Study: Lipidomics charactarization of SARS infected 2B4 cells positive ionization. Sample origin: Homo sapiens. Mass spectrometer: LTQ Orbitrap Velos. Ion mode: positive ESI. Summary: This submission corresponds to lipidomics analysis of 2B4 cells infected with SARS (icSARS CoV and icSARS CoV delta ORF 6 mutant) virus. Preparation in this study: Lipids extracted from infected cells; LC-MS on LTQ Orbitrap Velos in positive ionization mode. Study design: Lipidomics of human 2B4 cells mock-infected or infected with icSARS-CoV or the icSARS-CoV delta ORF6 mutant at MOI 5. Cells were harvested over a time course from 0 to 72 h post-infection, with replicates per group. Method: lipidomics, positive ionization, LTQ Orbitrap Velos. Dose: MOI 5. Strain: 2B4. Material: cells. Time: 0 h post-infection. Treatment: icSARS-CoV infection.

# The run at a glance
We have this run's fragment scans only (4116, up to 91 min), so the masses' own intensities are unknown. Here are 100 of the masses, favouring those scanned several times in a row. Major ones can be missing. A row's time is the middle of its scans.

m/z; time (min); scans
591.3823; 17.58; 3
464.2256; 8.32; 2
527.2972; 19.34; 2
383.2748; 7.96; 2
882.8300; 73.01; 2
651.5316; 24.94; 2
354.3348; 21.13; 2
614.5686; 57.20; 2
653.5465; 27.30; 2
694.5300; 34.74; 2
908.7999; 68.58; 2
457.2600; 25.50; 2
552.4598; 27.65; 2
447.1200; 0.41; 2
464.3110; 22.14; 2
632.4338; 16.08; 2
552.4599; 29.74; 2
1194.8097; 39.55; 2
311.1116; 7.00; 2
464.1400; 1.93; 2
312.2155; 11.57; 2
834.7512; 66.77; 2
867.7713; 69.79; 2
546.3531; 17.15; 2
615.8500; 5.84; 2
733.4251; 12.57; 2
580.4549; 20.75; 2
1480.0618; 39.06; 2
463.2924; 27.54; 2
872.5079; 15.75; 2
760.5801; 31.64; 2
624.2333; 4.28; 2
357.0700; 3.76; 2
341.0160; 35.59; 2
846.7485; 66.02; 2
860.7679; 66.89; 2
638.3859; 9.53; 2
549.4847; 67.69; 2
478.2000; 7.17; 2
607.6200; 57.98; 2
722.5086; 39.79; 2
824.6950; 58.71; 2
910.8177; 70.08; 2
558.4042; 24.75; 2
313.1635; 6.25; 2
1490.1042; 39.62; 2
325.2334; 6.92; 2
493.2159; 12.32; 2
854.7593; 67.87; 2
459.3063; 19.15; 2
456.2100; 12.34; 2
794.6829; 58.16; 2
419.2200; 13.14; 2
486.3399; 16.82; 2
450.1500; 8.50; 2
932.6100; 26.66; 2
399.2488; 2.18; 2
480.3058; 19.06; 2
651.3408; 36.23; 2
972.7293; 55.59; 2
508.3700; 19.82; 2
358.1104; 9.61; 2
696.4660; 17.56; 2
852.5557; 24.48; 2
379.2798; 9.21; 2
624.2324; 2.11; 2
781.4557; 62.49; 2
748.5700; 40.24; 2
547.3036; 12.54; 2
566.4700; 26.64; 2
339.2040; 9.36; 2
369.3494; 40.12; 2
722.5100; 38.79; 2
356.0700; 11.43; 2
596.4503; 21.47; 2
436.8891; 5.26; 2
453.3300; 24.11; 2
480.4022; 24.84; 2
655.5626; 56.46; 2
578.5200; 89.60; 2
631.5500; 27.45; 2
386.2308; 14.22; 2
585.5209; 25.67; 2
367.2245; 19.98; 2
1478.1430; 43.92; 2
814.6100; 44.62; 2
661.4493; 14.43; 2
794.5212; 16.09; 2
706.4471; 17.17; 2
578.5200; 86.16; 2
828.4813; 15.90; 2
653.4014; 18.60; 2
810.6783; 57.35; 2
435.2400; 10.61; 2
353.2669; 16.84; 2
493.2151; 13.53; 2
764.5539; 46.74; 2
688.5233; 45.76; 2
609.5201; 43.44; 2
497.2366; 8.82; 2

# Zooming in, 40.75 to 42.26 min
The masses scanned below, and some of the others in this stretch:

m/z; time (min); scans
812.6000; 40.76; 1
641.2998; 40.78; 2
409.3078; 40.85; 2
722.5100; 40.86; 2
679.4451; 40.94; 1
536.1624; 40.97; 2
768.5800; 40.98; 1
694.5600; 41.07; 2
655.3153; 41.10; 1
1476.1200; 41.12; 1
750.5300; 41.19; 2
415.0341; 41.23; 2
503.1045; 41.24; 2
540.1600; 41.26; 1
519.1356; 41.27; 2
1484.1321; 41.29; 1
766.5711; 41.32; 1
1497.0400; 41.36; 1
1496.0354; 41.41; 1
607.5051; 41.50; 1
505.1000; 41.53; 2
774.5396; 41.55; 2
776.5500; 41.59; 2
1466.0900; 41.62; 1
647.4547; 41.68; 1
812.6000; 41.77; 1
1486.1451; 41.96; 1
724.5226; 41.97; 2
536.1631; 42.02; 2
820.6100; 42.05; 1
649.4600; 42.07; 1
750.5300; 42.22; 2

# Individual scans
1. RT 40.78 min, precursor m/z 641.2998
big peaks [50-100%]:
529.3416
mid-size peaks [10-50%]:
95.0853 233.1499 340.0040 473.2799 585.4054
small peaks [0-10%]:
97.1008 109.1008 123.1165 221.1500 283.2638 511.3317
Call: By mass alone: 123.1165 C9H15+, 109.1008 C8H13+, 97.1008 C7H13+, 95.0853 C7H11+. No confident formula. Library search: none.

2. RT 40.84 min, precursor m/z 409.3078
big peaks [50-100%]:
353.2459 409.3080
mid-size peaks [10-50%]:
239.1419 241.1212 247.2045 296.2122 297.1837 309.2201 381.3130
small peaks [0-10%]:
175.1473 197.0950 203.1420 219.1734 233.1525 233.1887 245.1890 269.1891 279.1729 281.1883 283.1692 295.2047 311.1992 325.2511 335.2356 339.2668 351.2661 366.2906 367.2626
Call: Ion C28H41O2+, likely [M+H]+ of C28H40O2; structure open.
Structure candidates for C28H40O2 [M+H]+, most likely first: CC(C)(C)C1=CC(=C2C=C(C(C)(C)C)C(=O)C(C(C)(C)C)=C2)C=C(C(C)(C)C)C1=O: 32%; CCCCC1=CC(=C2C=C(CCCC)C(=O)C(CCCC)=C2)C=C(CCCC)C1=O: 7%; CCC(C)C1=CC(=C2C=C(C(C)CC)C(=O)C(C(C)CC)=C2)C=C(C(C)CC)C1=O: 6%; CC(C)(C)C1=CC(=C2C=C(C(C)(C)C)C(=O)C(C(C)(C)C)=C2)C(=O)C(C(C)(C)C)=C1: 3%; other: 52%
Annotated peaks: 175.1473: C13H19+; 203.1420: C14H19O+; 233.1525: C15H21O2+; 233.1887: C16H25O+; 239.1419: C17H19O+; 241.1212: C16H17O2+; 245.1890: C17H25O+; 247.2045: C17H27O+; 269.1891: C19H25O+; 279.1729: C20H23O+; 281.1883: C20H25O+; 295.2047: C21H27O+; 296.2122: C21H28O+•; 297.1837: C20H25O2+; 309.2201: C22H29O+; 325.2511: C23H33O+ (C5H8O lost); 335.2356: C24H31O+ (C4H10O lost); 339.2668: C24H35O+ (C4H6O lost); 351.2661: C25H35O+ (C3H6O lost); 353.2459: C24H33O2+ (C4H8 lost); 367.2626: C25H35O2+ (C3H6 lost); 381.3130: C27H41O+ (CO lost); 409.3080: precursor

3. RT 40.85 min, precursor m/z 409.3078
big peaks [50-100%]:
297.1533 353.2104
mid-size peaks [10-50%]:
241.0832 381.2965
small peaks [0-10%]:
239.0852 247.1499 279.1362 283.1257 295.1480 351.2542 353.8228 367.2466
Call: Tentative composition C28H41O2+. A better scan would help confirm this. Some main peaks are unassigned, so the spectrum may be mixed.

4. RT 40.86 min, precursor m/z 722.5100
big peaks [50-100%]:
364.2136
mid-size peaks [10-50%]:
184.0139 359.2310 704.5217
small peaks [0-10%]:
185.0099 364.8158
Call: Composition C41H73NO7P+; not identified further. Likely class: Glycerophospholipids. A better scan would help confirm this.
Annotated peaks: 364.2136: C21H33O3P+•

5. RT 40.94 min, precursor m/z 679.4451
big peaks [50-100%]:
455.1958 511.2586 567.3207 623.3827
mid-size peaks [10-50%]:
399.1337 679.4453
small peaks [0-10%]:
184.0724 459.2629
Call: Ion C42H64O5P+, likely [M+H]+ of C42H63O5P; structure open. Likely class: Organic phosphoric acids and derivatives.
Annotated peaks: 399.1337: C22H24O5P+; 455.1958: C26H32O5P+; 511.2586: C30H40O5P+; 567.3207: C34H48O5P+; 623.3827: C38H56O5P+ (C4H8 lost); 679.4453: precursor

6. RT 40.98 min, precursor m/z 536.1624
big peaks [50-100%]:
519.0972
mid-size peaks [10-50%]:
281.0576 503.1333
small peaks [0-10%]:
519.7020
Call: Reads as siloxane background ion. A better scan would help confirm this.

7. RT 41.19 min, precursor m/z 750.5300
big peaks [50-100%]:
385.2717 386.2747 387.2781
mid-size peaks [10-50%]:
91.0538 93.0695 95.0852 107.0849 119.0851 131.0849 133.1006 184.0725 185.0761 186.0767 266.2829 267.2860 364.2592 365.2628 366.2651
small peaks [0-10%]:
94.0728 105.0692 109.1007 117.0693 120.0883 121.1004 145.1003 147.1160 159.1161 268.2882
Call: By mass alone: 159.1161 C12H15+, 147.1160 C11H15+, 145.1003 C11H13+, 133.1006 C10H13+, 131.0849 C10H11+, 121.1004 C9H13+, 119.0851 C9H11+, 117.0693 C9H9+, 109.1007 C8H13+, 107.0849 C8H11+, 105.0692 C8H9+, 95.0852 C7H11+, 93.0695 C7H9+, 91.0538 C7H7+. Possible markers: 91.0538 (benzyl or tropylium). No confident formula. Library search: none.

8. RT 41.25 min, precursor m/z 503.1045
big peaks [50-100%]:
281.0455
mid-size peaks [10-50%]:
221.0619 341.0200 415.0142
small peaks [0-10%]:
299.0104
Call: Reads as siloxane background ion. A better scan would help confirm this.

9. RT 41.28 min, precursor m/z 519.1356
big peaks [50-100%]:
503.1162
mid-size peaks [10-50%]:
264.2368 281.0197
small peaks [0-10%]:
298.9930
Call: Reads as siloxane background ion. A better scan would help confirm this.

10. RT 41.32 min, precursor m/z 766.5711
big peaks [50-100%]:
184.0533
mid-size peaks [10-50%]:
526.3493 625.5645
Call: Tentative composition C44H81NO7P+.

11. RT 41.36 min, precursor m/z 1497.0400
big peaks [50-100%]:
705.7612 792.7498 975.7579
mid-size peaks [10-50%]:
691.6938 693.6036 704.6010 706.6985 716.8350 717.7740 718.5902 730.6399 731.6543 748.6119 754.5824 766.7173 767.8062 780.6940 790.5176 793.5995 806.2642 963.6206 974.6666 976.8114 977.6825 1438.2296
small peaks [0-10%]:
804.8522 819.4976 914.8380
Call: Tentative composition C83H152NO17P2+. A better scan would help confirm this. Some main peaks are unassigned, so the spectrum may be mixed.

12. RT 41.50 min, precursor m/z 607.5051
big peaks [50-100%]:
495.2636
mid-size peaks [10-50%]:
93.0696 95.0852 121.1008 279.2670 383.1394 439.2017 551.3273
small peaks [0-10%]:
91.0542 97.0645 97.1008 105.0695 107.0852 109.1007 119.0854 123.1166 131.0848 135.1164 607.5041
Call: By mass alone: 135.1164 C10H15+, 121.1008 C9H13+, 109.1007 C8H13+, 107.0852 C8H11+, 97.1008 C7H13+, 97.0645 C6H9O+, 95.0852 C7H11+, 93.0696 C7H9+, 91.0542 C7H7+. No confident formula. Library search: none.

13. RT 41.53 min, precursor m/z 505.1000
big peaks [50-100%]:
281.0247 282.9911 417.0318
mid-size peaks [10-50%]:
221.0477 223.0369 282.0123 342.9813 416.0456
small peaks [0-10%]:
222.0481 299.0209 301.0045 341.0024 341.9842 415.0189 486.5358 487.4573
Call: Reads as siloxane background ion. A better scan would help confirm this.

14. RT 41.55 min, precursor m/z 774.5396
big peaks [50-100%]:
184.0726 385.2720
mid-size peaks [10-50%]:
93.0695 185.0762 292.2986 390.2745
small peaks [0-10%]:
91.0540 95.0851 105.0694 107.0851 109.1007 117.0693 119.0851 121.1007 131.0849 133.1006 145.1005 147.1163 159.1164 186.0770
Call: Composition C45H77NO7P+; not identified further. Likely class: Glycerophospholipids.
Annotated peaks: 91.0540: C7H7+; 93.0695: C7H9+; 95.0851: C7H11+; 105.0694: C8H9+; 107.0851: C8H11+; 109.1007: C8H13+; 117.0693: C9H9+; 119.0851: C9H11+; 121.1007: C9H13+; 131.0849: C10H11+; 133.1006: C10H13+; 145.1005: C11H13+; 184.0726: C5H15NO4P+; 292.2986: C20H38N+; 385.2720: C25H37O3+; 390.2745: C20H41NO4P+

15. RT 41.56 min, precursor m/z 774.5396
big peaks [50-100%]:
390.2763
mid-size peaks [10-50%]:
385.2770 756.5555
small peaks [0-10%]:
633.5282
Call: Composition C45H77NO7P+; not identified further. A better scan would help confirm this.

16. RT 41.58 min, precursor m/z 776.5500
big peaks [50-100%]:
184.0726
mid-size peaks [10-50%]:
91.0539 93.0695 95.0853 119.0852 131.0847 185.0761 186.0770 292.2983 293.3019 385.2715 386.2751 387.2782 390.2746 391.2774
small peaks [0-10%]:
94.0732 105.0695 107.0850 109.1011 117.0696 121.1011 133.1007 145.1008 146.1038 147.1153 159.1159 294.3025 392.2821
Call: By mass alone: 145.1008 C11H13+, 131.0847 C10H11+, 119.0852 C9H11+, 117.0696 C9H9+, 107.0850 C8H11+, 105.0695 C8H9+, 95.0853 C7H11+, 93.0695 C7H9+, 91.0539 C7H7+. No confident formula. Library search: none.

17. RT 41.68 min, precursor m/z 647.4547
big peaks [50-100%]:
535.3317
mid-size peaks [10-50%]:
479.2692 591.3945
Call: [M+H]+ of C42H63O3P; probably Irgafos 168, CC(C)(C)c1ccc(OP(Oc2ccc(C(C)(C)C)cc2C(C)(C)C)Oc2ccc(C(C)(C)C)cc2C(C)(C)C)c(C(C)(C)C)c1 or a near isomer. Likely class: Benzene and substituted derivatives.
Structure candidates for C42H63O3P [M+H]+, most likely first: Irgafos 168, CC(C)(C)c1ccc(OP(Oc2ccc(C(C)(C)C)cc2C(C)(C)C)Oc2ccc(C(C)(C)C)cc2C(C)(C)C)c(C(C)(C)C)c1: 41%; other: 59%
Annotated peaks: 479.2692: C30H40O3P+; 535.3317: C34H48O3P+; 591.3945: C38H56O3P+ (C4H8 lost)

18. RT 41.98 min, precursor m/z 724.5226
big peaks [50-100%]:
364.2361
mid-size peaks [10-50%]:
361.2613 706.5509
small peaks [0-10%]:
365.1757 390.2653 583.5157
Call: Tentative composition C41H75NO7P+. Likely class: Glycerophospholipids. A better scan would help confirm this.
Annotated peaks: 361.2613: C22H35NO3+•

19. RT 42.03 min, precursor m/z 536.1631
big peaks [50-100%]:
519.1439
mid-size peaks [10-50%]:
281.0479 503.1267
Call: Reads as siloxane background ion. A better scan would help confirm this.

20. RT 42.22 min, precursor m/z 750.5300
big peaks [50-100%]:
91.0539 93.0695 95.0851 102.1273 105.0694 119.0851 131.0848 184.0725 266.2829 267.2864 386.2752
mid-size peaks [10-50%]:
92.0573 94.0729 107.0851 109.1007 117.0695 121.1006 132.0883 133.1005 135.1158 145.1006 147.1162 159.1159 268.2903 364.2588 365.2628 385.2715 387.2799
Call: By mass alone: 159.1159 C12H15+, 147.1162 C11H15+, 145.1006 C11H13+, 135.1158 C10H15+, 133.1005 C10H13+, 131.0848 C10H11+, 121.1006 C9H13+, 119.0851 C9H11+, 117.0695 C9H9+, 109.1007 C8H13+, 107.0851 C8H11+, 105.0694 C8H9+, 102.1273 C6H16N+, 95.0851 C7H11+, 93.0695 C7H9+, 91.0539 C7H7+. Possible markers: 91.0539 (benzyl or tropylium). No confident formula. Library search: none.

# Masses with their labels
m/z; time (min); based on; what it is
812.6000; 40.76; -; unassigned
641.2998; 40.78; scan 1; unassigned
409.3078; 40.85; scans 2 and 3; probably C28H40O2 [M+H]+
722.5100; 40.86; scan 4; probably C41H73NO7P+
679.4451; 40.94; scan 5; probably C42H63O5P [M+H]+
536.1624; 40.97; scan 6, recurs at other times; probably a siloxane background ion (perhaps background, or a peak's tail)
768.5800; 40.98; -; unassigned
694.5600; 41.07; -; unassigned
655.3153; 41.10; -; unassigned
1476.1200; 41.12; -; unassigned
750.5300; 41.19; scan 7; unassigned
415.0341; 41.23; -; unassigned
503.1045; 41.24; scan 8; probably a siloxane background ion
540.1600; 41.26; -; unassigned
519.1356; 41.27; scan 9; probably a siloxane background ion
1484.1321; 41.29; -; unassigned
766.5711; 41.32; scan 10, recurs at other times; tentatively C44H81NO7P+ (perhaps background, or a peak's tail)
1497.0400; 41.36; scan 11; tentatively C83H152NO17P2+ (the spectrum may be mixed)
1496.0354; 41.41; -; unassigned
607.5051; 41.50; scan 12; unassigned
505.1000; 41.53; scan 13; probably a siloxane background ion
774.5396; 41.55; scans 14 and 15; C45H77NO7P+
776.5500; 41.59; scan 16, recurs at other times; unassigned (perhaps background, or a peak's tail)
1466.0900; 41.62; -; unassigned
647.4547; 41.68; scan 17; likely Irgafos 168 or an isomer, C42H63O3P [M+H]+, usually a lab contaminant
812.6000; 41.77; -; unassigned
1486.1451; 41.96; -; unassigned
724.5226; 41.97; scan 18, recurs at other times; tentatively C41H75NO7P+ (perhaps background, or a peak's tail)
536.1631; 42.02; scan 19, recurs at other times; probably a siloxane background ion (perhaps background, or a peak's tail)
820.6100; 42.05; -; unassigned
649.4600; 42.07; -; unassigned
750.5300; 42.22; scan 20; unassigned